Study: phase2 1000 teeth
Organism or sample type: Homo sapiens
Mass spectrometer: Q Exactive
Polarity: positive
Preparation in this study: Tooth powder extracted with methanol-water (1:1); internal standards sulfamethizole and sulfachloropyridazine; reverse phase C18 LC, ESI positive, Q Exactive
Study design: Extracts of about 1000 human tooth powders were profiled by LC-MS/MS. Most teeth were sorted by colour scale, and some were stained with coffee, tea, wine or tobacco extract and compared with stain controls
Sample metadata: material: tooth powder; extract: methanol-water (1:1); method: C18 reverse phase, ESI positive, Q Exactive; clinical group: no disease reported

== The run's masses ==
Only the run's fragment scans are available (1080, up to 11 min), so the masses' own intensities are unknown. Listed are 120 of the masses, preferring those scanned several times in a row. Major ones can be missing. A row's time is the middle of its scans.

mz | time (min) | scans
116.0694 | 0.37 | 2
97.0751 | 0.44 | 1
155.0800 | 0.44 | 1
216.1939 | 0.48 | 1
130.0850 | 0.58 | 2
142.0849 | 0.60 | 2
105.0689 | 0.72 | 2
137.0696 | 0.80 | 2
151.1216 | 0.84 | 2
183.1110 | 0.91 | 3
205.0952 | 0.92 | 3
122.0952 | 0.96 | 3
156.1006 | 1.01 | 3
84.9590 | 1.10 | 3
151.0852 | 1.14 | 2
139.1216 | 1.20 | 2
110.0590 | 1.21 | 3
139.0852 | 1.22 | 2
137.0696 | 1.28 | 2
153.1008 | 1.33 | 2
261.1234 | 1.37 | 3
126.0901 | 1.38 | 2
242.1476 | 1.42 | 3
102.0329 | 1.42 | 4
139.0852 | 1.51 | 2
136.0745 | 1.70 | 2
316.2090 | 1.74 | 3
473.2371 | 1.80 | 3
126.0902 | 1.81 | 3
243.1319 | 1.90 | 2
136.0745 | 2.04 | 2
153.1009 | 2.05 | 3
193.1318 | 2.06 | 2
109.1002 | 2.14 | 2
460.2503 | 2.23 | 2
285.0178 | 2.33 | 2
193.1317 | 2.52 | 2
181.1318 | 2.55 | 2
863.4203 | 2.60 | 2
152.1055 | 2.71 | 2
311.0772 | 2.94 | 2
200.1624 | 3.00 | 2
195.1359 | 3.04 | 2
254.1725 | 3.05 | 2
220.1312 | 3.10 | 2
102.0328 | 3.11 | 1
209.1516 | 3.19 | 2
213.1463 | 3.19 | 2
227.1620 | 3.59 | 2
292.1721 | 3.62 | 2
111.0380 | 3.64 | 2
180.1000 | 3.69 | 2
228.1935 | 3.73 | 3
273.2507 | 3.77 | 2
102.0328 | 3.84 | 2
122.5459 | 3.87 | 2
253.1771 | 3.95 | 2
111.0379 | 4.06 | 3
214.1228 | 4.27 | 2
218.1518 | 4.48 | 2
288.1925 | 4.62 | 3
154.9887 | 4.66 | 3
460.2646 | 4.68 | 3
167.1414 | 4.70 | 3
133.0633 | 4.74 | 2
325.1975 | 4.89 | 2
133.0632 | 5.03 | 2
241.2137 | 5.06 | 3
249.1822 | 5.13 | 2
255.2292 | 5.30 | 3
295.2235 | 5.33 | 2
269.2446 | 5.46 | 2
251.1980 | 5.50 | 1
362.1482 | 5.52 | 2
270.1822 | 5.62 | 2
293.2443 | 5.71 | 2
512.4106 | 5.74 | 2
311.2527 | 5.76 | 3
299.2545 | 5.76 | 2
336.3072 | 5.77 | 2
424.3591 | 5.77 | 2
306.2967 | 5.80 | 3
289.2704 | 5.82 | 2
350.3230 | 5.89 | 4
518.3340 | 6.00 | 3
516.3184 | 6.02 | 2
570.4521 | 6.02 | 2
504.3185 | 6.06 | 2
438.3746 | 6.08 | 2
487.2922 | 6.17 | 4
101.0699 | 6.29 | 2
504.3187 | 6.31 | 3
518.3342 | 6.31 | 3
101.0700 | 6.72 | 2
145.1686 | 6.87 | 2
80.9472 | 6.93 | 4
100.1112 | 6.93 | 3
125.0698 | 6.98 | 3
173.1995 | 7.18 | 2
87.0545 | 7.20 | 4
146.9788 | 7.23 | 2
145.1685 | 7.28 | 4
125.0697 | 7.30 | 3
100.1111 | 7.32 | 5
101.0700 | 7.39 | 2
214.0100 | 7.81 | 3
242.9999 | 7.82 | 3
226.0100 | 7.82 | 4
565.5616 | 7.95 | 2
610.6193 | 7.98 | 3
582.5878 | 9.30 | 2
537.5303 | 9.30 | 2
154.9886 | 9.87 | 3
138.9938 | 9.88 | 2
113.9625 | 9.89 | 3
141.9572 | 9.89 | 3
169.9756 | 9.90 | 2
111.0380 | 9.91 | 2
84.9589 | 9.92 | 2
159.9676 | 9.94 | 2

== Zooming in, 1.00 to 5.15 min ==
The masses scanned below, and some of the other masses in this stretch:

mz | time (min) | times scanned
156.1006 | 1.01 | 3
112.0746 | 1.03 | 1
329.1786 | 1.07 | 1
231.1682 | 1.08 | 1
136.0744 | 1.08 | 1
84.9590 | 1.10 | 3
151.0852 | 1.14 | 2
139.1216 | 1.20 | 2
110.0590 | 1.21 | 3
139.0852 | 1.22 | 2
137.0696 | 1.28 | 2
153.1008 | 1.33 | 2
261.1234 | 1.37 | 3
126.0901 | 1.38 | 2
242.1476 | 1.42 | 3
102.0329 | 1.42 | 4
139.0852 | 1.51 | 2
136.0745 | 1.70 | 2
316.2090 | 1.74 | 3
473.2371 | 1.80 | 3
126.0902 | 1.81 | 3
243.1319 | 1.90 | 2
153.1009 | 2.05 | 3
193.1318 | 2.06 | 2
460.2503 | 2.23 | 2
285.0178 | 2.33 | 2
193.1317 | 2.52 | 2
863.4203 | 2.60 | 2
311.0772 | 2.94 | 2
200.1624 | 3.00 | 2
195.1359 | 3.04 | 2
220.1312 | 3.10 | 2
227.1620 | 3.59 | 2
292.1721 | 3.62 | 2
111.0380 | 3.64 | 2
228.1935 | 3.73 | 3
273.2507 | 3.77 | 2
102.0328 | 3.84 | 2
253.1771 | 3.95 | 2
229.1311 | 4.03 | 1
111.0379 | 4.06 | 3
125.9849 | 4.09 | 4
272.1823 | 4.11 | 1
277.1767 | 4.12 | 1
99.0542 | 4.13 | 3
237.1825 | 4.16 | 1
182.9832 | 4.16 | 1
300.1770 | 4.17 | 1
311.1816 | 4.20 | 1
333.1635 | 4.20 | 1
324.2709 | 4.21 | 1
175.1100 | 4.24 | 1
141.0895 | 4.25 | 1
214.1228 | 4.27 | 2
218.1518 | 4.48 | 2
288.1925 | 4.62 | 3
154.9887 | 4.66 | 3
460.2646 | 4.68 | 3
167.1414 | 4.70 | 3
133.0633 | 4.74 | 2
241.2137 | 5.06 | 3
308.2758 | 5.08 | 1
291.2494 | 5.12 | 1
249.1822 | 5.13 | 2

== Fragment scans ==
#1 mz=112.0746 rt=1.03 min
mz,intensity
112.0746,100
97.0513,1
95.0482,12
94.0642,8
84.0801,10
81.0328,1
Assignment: Ion C6H10NO+, likely [M+H]+ of C6H9NO; structure open. Estimated probability 0.90.
Structure candidates for C6H9NO [M+H]+, most likely first: 5-Imino-2-methyl-1-cyclopenten-1-ol, CC1=C(O)C(=N)CC1 13%; 3-methyl-3,4-dihydro-1H-pyridin-2-one, CC1CC=CNC1=O 4%; 3-amino-2-methylcyclopent-2-en-1-one, CC1=C(N)CCC1=O 3%; none of these 80%
Peak assignments: 81.0328 = C5H5O+ (CH5N lost); 84.0801 = C5H10N+ (CO lost); 94.0642 = C6H8N+ (H2O lost); 95.0482 = C6H7O+ (NH3 lost); 112.0746 = C6H10NO+ (precursor)

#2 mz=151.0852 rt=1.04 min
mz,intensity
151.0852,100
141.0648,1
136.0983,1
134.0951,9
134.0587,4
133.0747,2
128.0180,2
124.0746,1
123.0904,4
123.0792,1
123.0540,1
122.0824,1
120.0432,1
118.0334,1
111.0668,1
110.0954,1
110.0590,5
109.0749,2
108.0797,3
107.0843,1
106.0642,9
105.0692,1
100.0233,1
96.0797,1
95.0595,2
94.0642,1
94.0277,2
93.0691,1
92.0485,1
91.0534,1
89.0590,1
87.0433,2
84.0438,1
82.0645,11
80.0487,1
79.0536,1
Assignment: Composition C8H11N2O+; not identified further. Estimated probability 1.00.
Peak assignments: 79.0536 = C6H7+ (C2H4N2O lost); 80.0487 = C5H6N+ (C3H5NO lost); 82.0645 = C5H8N+ (C3H3NO lost); 84.0438 = C4H6NO+ (C4H5N lost); 91.0534 = C7H7+ (CH4N2O lost); 92.0485 = C6H6N+ (C2H5NO lost); 93.0691 = C7H9+ (CH2N2O lost); 94.0277 = C5H4NO+ (C3H7N lost); 94.0642 = C6H8N+ (C2H3NO lost); 95.0595 = C5H7N2+ (C3H4O lost); 96.0797 = C6H10N+ (C2HNO lost); 106.0642 = C7H8N+ (CH3NO lost); 108.0797 = C7H10N+ (HNCO lost); 109.0749 = C6H9N2+ (C2H2O lost); 110.0590 = C6H8NO+ (C2H3N lost); 120.0432 = C7H6NO+ (CH5N lost); 123.0540 = C6H7N2O+ (C2H4 lost); 123.0904 = C7H11N2+ (CO lost); 124.0746 = C7H10NO+ (HCN lost); 133.0747 = C8H9N2+ (H2O lost); 134.0587 = C8H8NO+ (NH3 lost); 151.0852 = C8H11N2O+ (precursor)

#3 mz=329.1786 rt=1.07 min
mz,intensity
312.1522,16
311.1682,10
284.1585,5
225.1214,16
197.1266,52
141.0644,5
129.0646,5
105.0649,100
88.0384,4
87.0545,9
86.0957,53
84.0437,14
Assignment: Ion C14H25N4O5+, likely [M+H]+ of C14H24N4O5; structure open. Estimated probability 0.93.
Structure candidates for C14H24N4O5 [M+H]+, most likely first: CC(C)CC(NC(=O)C1CCC(=O)N1)C(=O)NC(CO)C(N)=O (in silico) 19%; none of these 81%
Peak assignments: 84.0437 = C4H6NO+; 86.0957 = C5H12N+; 87.0545 = C3H7N2O+; 105.0649 = C3H9N2O2+; 129.0646 = C5H9N2O2+; 141.0644 = C6H9N2O2+; 197.1266 = C10H17N2O2+; 225.1214 = C11H17N2O3+; 284.1585 = C13H22N3O4+ (CH3NO lost); 311.1682 = C14H23N4O4+ (H2O lost); 312.1522 = C14H22N3O5+ (NH3 lost)

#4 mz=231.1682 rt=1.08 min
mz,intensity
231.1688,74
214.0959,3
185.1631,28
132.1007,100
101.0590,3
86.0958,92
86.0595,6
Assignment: Ion C11H23N2O3+, likely [M+H]+ of C11H22N2O3; structure open. Estimated probability 0.97. Class: Carboxylic acids and derivatives.
Structure candidates for C11H22N2O3 [M+H]+, most likely first: Valylleucine, CC(C)CC(NC(=O)C(N)C(C)C)C(=O)O 6%; ValylIsoleucine, CCC(C)C(NC(=O)C(N)C(C)C)C(=O)O 6%; none of these 88%
Peak assignments: 86.0595 = C4H8NO+; 86.0958 = C5H12N+; 132.1007 = C6H14NO2+ (C5H9NO lost); 185.1631 = C10H21N2O+ (CH2O2 lost); 231.1688 = C11H23N2O3+ (precursor)

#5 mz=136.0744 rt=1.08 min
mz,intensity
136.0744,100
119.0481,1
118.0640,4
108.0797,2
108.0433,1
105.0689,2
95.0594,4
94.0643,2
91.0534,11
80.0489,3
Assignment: Composition C8H10NO+; not identified further. Estimated probability 1.00.
Peak assignments: 80.0489 = C5H6N+ (C3H4O lost); 91.0534 = C7H7+ (CH3NO lost); 94.0643 = C6H8N+ (C2H2O lost); 108.0433 = C6H6NO+ (C2H4 lost); 108.0797 = C7H10N+ (CO lost); 118.0640 = C8H8N+ (H2O lost); 119.0481 = C8H7O+ (NH3 lost); 136.0744 = C8H10NO+ (precursor)

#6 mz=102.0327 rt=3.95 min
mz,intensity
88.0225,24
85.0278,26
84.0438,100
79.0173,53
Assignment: Unassigned.

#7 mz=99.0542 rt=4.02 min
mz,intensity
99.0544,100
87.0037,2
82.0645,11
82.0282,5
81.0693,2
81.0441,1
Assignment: Ion C4H7N2O+, likely [M+H]+ of C4H6N2O; structure open.

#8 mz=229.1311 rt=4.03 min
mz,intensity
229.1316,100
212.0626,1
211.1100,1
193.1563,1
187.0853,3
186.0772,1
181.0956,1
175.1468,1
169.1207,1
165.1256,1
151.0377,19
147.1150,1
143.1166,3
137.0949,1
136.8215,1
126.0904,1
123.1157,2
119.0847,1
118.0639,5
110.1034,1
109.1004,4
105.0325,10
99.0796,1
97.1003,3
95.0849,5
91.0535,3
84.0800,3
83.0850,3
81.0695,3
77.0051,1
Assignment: Ion C14H17N2O+, likely [M+H]+ of C14H16N2O; structure open. Estimated probability 0.84.
Structure candidates for C14H16N2O [M+H]+, most likely first: 4-benzylidene-2-(2-methylpropyl)-1H-imidazol-5-one, CC(C)CC1=NC(=Cc2ccccc2)C(=O)N1 51%; none of these 49%
Peak assignments: 81.0695 = C6H9+; 83.0850 = C6H11+; 84.0800 = C5H10N+; 91.0535 = C7H7+; 95.0849 = C7H11+; 97.1003 = C7H13+; 99.0796 = C6H11O+; 105.0325 = C7H5O+; 109.1004 = C8H13+; 118.0639 = C8H8N+; 137.0949 = C9H13O+ (C5H4N2 lost); 147.1150 = C11H15+ (C3H2N2O lost); 187.0853 = C11H11N2O+ (C3H6 lost); 229.1316 = C14H17N2O+ (precursor)

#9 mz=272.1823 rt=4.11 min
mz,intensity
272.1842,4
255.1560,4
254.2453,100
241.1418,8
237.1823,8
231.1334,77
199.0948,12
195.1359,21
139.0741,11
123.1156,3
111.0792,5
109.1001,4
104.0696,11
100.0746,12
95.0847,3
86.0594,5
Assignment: Composition C14H26NO4+; not identified further. This scan alone may not settle the call. Much of the strong signal is not assigned to this ion.

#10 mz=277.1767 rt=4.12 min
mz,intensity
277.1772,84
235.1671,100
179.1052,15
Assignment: Ion C17H25O3+, likely [M+H]+ of C17H24O3; structure open. Estimated probability 0.74.
Structure candidates for C17H24O3 [M+H]+, most likely first: (3,6-ditert-butyl-2-formylphenyl) acetate, CC(=O)Oc1c(C(C)(C)C)ccc(C(C)(C)C)c1C=O 9%; (2,6-ditert-butyl-4-formylphenyl) acetate, CC(=O)Oc1c(C(C)(C)C)cc(C=O)cc1C(C)(C)C 4%; CC(=O)OC=C1C=C(C(C)(C)C)C(=O)C(C(C)(C)C)=C1 3%; none of these 84%
Peak assignments: 179.1052 = C11H15O2+ (C6H10O lost); 235.1671 = C15H23O2+ (C2H2O lost); 277.1772 = C17H25O3+ (precursor)

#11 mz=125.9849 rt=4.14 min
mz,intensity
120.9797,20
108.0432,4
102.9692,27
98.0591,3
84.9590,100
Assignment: Likely calcium adduct ion: CaC3H4NO2+. Estimated probability 0.65.

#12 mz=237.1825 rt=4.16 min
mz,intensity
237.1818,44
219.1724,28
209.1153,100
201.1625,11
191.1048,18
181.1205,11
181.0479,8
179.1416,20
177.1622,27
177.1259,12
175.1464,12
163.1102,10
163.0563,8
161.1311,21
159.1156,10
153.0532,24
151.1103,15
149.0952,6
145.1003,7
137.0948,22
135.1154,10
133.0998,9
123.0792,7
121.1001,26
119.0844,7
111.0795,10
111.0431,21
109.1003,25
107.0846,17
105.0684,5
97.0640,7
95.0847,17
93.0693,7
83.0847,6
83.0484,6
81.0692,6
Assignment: Ion C15H25O2+, likely [M+H]+ of C15H24O2; structure open. Estimated probability 0.81.
Structure candidates for C15H24O2 [M+H]+, most likely first: Isoacoron, CC1CCC2(CC1=O)C(C)CC(=O)C2C(C)C 14%; none of these 86%
Peak assignments: 81.0692 = C6H9+; 83.0484 = C5H7O+; 83.0847 = C6H11+; 93.0693 = C7H9+; 95.0847 = C7H11+; 97.0640 = C6H9O+; 105.0684 = C8H9+; 107.0846 = C8H11+; 109.1003 = C8H13+; 111.0431 = C6H7O2+; 111.0795 = C7H11O+; 119.0844 = C9H11+; 121.1001 = C9H13+; 123.0792 = C8H11O+; 133.0998 = C10H13+; 135.1154 = C10H15+; 137.0948 = C9H13O+; 149.0952 = C10H13O+ (C5H12O lost); 151.1103 = C10H15O+ (C5H10O lost); 159.1156 = C12H15+; 161.1311 = C12H17+ (C3H8O2 lost); 163.1102 = C11H15O+ (C4H10O lost); 175.1464 = C13H19+ (C2H6O2 lost); 177.1259 = C12H17O+ (C3H8O lost); 177.1622 = C13H21+ (C2H4O2 lost); 179.1416 = C12H19O+ (C3H6O lost); 181.1205 = C11H17O2+ (C4H8 lost); 201.1625 = C15H21+ (2 H2O lost); 219.1724 = C15H23O+ (H2O lost); 237.1818 = C15H25O2+ (precursor)

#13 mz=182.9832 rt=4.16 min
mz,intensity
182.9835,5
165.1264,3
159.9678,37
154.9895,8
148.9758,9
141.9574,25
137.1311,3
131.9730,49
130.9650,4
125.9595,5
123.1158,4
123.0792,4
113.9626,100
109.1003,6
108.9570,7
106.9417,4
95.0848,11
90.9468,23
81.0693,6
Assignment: Likely inorganic or metal-containing ion. Estimated probability 0.80.

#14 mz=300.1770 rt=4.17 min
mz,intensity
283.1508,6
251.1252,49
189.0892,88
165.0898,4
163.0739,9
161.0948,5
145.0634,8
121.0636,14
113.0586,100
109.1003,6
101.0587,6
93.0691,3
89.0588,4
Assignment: Ion C15H26NO5+, likely [M+NH4]+ of C15H22O5; structure open. Estimated probability 0.86.
Peak assignments: 101.0587 = C5H9O2+; 109.1003 = C8H13+; 113.0586 = C6H9O2+; 121.0636 = C8H9O+; 145.0634 = C10H9O+; 161.0948 = C11H13O+; 163.0739 = C10H11O2+; 165.0898 = C10H13O2+; 189.0892 = C12H13O2+; 251.1252 = C14H19O4+; 283.1508 = C15H23O5+ (NH3 lost)

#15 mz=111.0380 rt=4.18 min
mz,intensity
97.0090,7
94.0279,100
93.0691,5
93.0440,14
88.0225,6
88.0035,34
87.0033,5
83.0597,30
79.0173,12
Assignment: No annotation.

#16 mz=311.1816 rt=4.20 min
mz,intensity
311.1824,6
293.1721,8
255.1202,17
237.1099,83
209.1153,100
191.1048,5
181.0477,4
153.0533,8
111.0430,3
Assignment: Ion C17H27O5+, likely [M+H]+ of C17H26O5; structure open. Estimated probability 0.83.
Peak assignments: 153.0533 = C8H9O3+; 191.1048 = C12H15O2+; 209.1153 = C12H17O3+; 237.1099 = C13H17O4+ (C4H10O lost); 255.1202 = C13H19O5+ (C4H8 lost); 293.1721 = C17H25O4+ (H2O lost); 311.1824 = C17H27O5+ (precursor)

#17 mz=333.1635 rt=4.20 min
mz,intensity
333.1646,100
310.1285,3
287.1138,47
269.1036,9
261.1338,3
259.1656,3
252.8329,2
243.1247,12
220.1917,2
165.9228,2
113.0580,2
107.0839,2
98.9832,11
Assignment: Appears at about the same time as scan 16, and together they fit one molecule, C17H26O5, as [M+H]+ there and [M+Na]+ here. That would make the ion C17H26NaO5+.

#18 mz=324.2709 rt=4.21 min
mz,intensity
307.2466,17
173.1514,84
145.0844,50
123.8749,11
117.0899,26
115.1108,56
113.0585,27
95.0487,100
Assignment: Ion C16H38NO5+, likely [M+NH4]+ of C16H34O5; structure open. Estimated probability 0.86. Class: Organooxygen compounds. This scan alone may not settle the call.
Structure candidates for C16H34O5 [M+NH4]+, most likely first: CCCCOCC(C)OCC(C)OCC(C)OCC(C)O 37%; 3-[3-[3-(3-butoxypropoxy)propoxy]propoxy]propan-1-ol, CCCCOCCCOCCCOCCCOCCCO 13%; 2-[2-[2-(2-butoxypropoxy)propoxy]propoxy]propan-1-ol, CCCCOC(C)COC(C)COC(C)COC(C)CO 3%; none of these 47%
Peak assignments: 95.0487 = C6H7O+; 113.0585 = C6H9O2+; 115.1108 = C7H15O+; 117.0899 = C6H13O2+; 145.0844 = C7H13O3+; 173.1514 = C10H21O2+

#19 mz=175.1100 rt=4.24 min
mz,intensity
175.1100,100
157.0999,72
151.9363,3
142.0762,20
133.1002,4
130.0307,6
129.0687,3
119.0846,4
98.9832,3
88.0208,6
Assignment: Ion C12H15O+, likely [M+H]+ of C12H14O; structure open. Estimated probability 0.86.
Peak assignments: 119.0846 = C9H11+ (C3H4O lost); 133.1002 = C10H13+ (C2H2O lost); 142.0762 = C11H10+•; 157.0999 = C12H13+ (H2O lost); 175.1100 = C12H15O+ (precursor)

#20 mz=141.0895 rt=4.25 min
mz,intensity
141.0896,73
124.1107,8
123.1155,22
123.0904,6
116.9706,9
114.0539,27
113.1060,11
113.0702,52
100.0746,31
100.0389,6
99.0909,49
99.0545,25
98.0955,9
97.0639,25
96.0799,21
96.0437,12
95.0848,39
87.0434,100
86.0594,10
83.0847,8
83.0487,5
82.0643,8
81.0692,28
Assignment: Composition C8H13O2+; not identified further.

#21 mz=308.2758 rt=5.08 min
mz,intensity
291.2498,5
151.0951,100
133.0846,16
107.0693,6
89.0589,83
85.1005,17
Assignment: [M+NH4]+ of C16H34O4; a weak lead is 2-[2-(2-decoxyethoxy)ethoxy]ethanol, CCCCCCCCCCOCCOCCOCCO or something close to it. Estimated probability 0.56. Class: Organooxygen compounds.
Peak assignments: 85.1005 = C6H13+; 107.0693 = C4H11O3+; 151.0951 = C6H15O4+; 291.2498 = C16H35O4+ (NH3 lost)

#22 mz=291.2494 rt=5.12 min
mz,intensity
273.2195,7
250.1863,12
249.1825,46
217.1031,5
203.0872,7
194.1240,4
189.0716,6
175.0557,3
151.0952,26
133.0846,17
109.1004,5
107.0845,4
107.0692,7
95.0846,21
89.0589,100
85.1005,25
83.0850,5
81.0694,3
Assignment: Comes out with scan 21, and together they fit one molecule, C16H34O4, as [M+NH4]+ there and [M+H]+ here. So this ion is probably C16H35O4+.
Peak assignments: 83.0850 = C6H11+; 85.1005 = C6H13+; 95.0846 = C7H11+; 107.0692 = C4H11O3+; 109.1004 = C8H13+; 151.0952 = C6H15O4+

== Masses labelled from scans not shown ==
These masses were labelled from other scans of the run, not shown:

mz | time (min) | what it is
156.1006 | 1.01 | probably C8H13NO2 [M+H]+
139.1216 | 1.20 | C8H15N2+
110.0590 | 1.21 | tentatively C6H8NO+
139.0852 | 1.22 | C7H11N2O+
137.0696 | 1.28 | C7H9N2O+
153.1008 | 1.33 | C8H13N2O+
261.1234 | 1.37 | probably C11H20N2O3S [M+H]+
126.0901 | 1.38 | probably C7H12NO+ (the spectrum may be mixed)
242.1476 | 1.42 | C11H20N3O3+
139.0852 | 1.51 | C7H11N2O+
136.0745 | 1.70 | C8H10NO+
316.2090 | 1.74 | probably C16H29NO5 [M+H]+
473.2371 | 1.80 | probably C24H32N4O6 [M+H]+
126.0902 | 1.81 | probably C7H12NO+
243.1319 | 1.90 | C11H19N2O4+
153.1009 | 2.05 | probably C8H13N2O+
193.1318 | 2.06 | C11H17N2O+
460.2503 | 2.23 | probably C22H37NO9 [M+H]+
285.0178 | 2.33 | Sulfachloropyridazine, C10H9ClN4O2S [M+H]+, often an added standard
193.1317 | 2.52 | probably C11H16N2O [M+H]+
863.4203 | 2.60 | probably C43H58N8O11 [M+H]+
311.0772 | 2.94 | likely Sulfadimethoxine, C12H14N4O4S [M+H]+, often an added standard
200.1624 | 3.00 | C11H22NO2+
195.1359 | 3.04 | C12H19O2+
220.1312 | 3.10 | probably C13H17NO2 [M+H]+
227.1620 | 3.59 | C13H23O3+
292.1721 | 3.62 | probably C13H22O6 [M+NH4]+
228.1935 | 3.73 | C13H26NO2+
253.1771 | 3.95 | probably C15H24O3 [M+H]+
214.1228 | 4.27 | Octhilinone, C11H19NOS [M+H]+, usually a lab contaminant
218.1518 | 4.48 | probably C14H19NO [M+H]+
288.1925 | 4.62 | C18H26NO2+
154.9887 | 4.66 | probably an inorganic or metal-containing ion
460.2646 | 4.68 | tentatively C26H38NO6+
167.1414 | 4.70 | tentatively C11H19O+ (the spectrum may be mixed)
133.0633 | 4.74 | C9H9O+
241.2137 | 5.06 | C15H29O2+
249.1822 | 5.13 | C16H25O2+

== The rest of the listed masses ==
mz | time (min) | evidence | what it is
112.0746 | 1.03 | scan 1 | probably C6H9NO [M+H]+
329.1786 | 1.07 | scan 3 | probably C14H24N4O5 [M+H]+
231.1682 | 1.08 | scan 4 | probably C11H22N2O3 [M+H]+
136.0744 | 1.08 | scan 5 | C8H10NO+
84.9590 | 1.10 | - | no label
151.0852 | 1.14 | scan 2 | C8H11N2O+
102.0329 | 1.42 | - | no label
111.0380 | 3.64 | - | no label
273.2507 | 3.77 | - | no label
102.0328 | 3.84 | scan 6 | no label
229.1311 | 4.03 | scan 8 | probably C14H16N2O [M+H]+
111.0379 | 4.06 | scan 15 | no label
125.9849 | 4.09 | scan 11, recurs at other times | probably a calcium adduct ion (perhaps background, or a peak's tail)
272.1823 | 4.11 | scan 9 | probably C14H26NO4+ (the spectrum may be mixed)
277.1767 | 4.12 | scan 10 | probably C17H24O3 [M+H]+
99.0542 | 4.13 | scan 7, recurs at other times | probably C4H6N2O [M+H]+ (perhaps background, or a peak's tail)
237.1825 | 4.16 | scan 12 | probably C15H24O2 [M+H]+
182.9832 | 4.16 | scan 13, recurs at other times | probably an inorganic or metal-containing ion (perhaps background, or a peak's tail)
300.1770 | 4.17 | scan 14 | probably C15H22O5 [M+NH4]+
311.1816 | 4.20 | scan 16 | probably C17H26O5 [M+H]+
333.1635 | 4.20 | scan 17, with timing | probably [M+Na]+ of the molecule that gives 311.1816 (C17H26O5)
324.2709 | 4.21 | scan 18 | probably C16H34O5 [M+NH4]+
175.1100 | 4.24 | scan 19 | probably C12H14O [M+H]+
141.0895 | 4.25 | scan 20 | probably C8H13O2+
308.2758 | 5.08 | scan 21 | tentatively 2-[2-(2-decoxyethoxy)ethoxy]ethanol or an isomer, C16H34O4 [M+NH4]+, usually a lab contaminant
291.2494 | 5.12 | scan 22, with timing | probably [M+H]+ of the molecule that gives 308.2758 (tentatively 2-[2-(2-decoxyethoxy)ethoxy]ethanol or an isomer), usually a lab contaminant

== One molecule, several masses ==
- At 4.20 min, 2 masses probably come from one molecule, C17H26O5: 311.1816 [M+H]+ and 333.1635 [M+Na]+.
- At 5.08 min, 2 masses probably come from one molecule, tentatively 2-[2-(2-decoxyethoxy)ethoxy]ethanol or an isomer (C16H34O4), usually a lab contaminant: 308.2758 [M+NH4]+ and 291.2494 [M+H]+.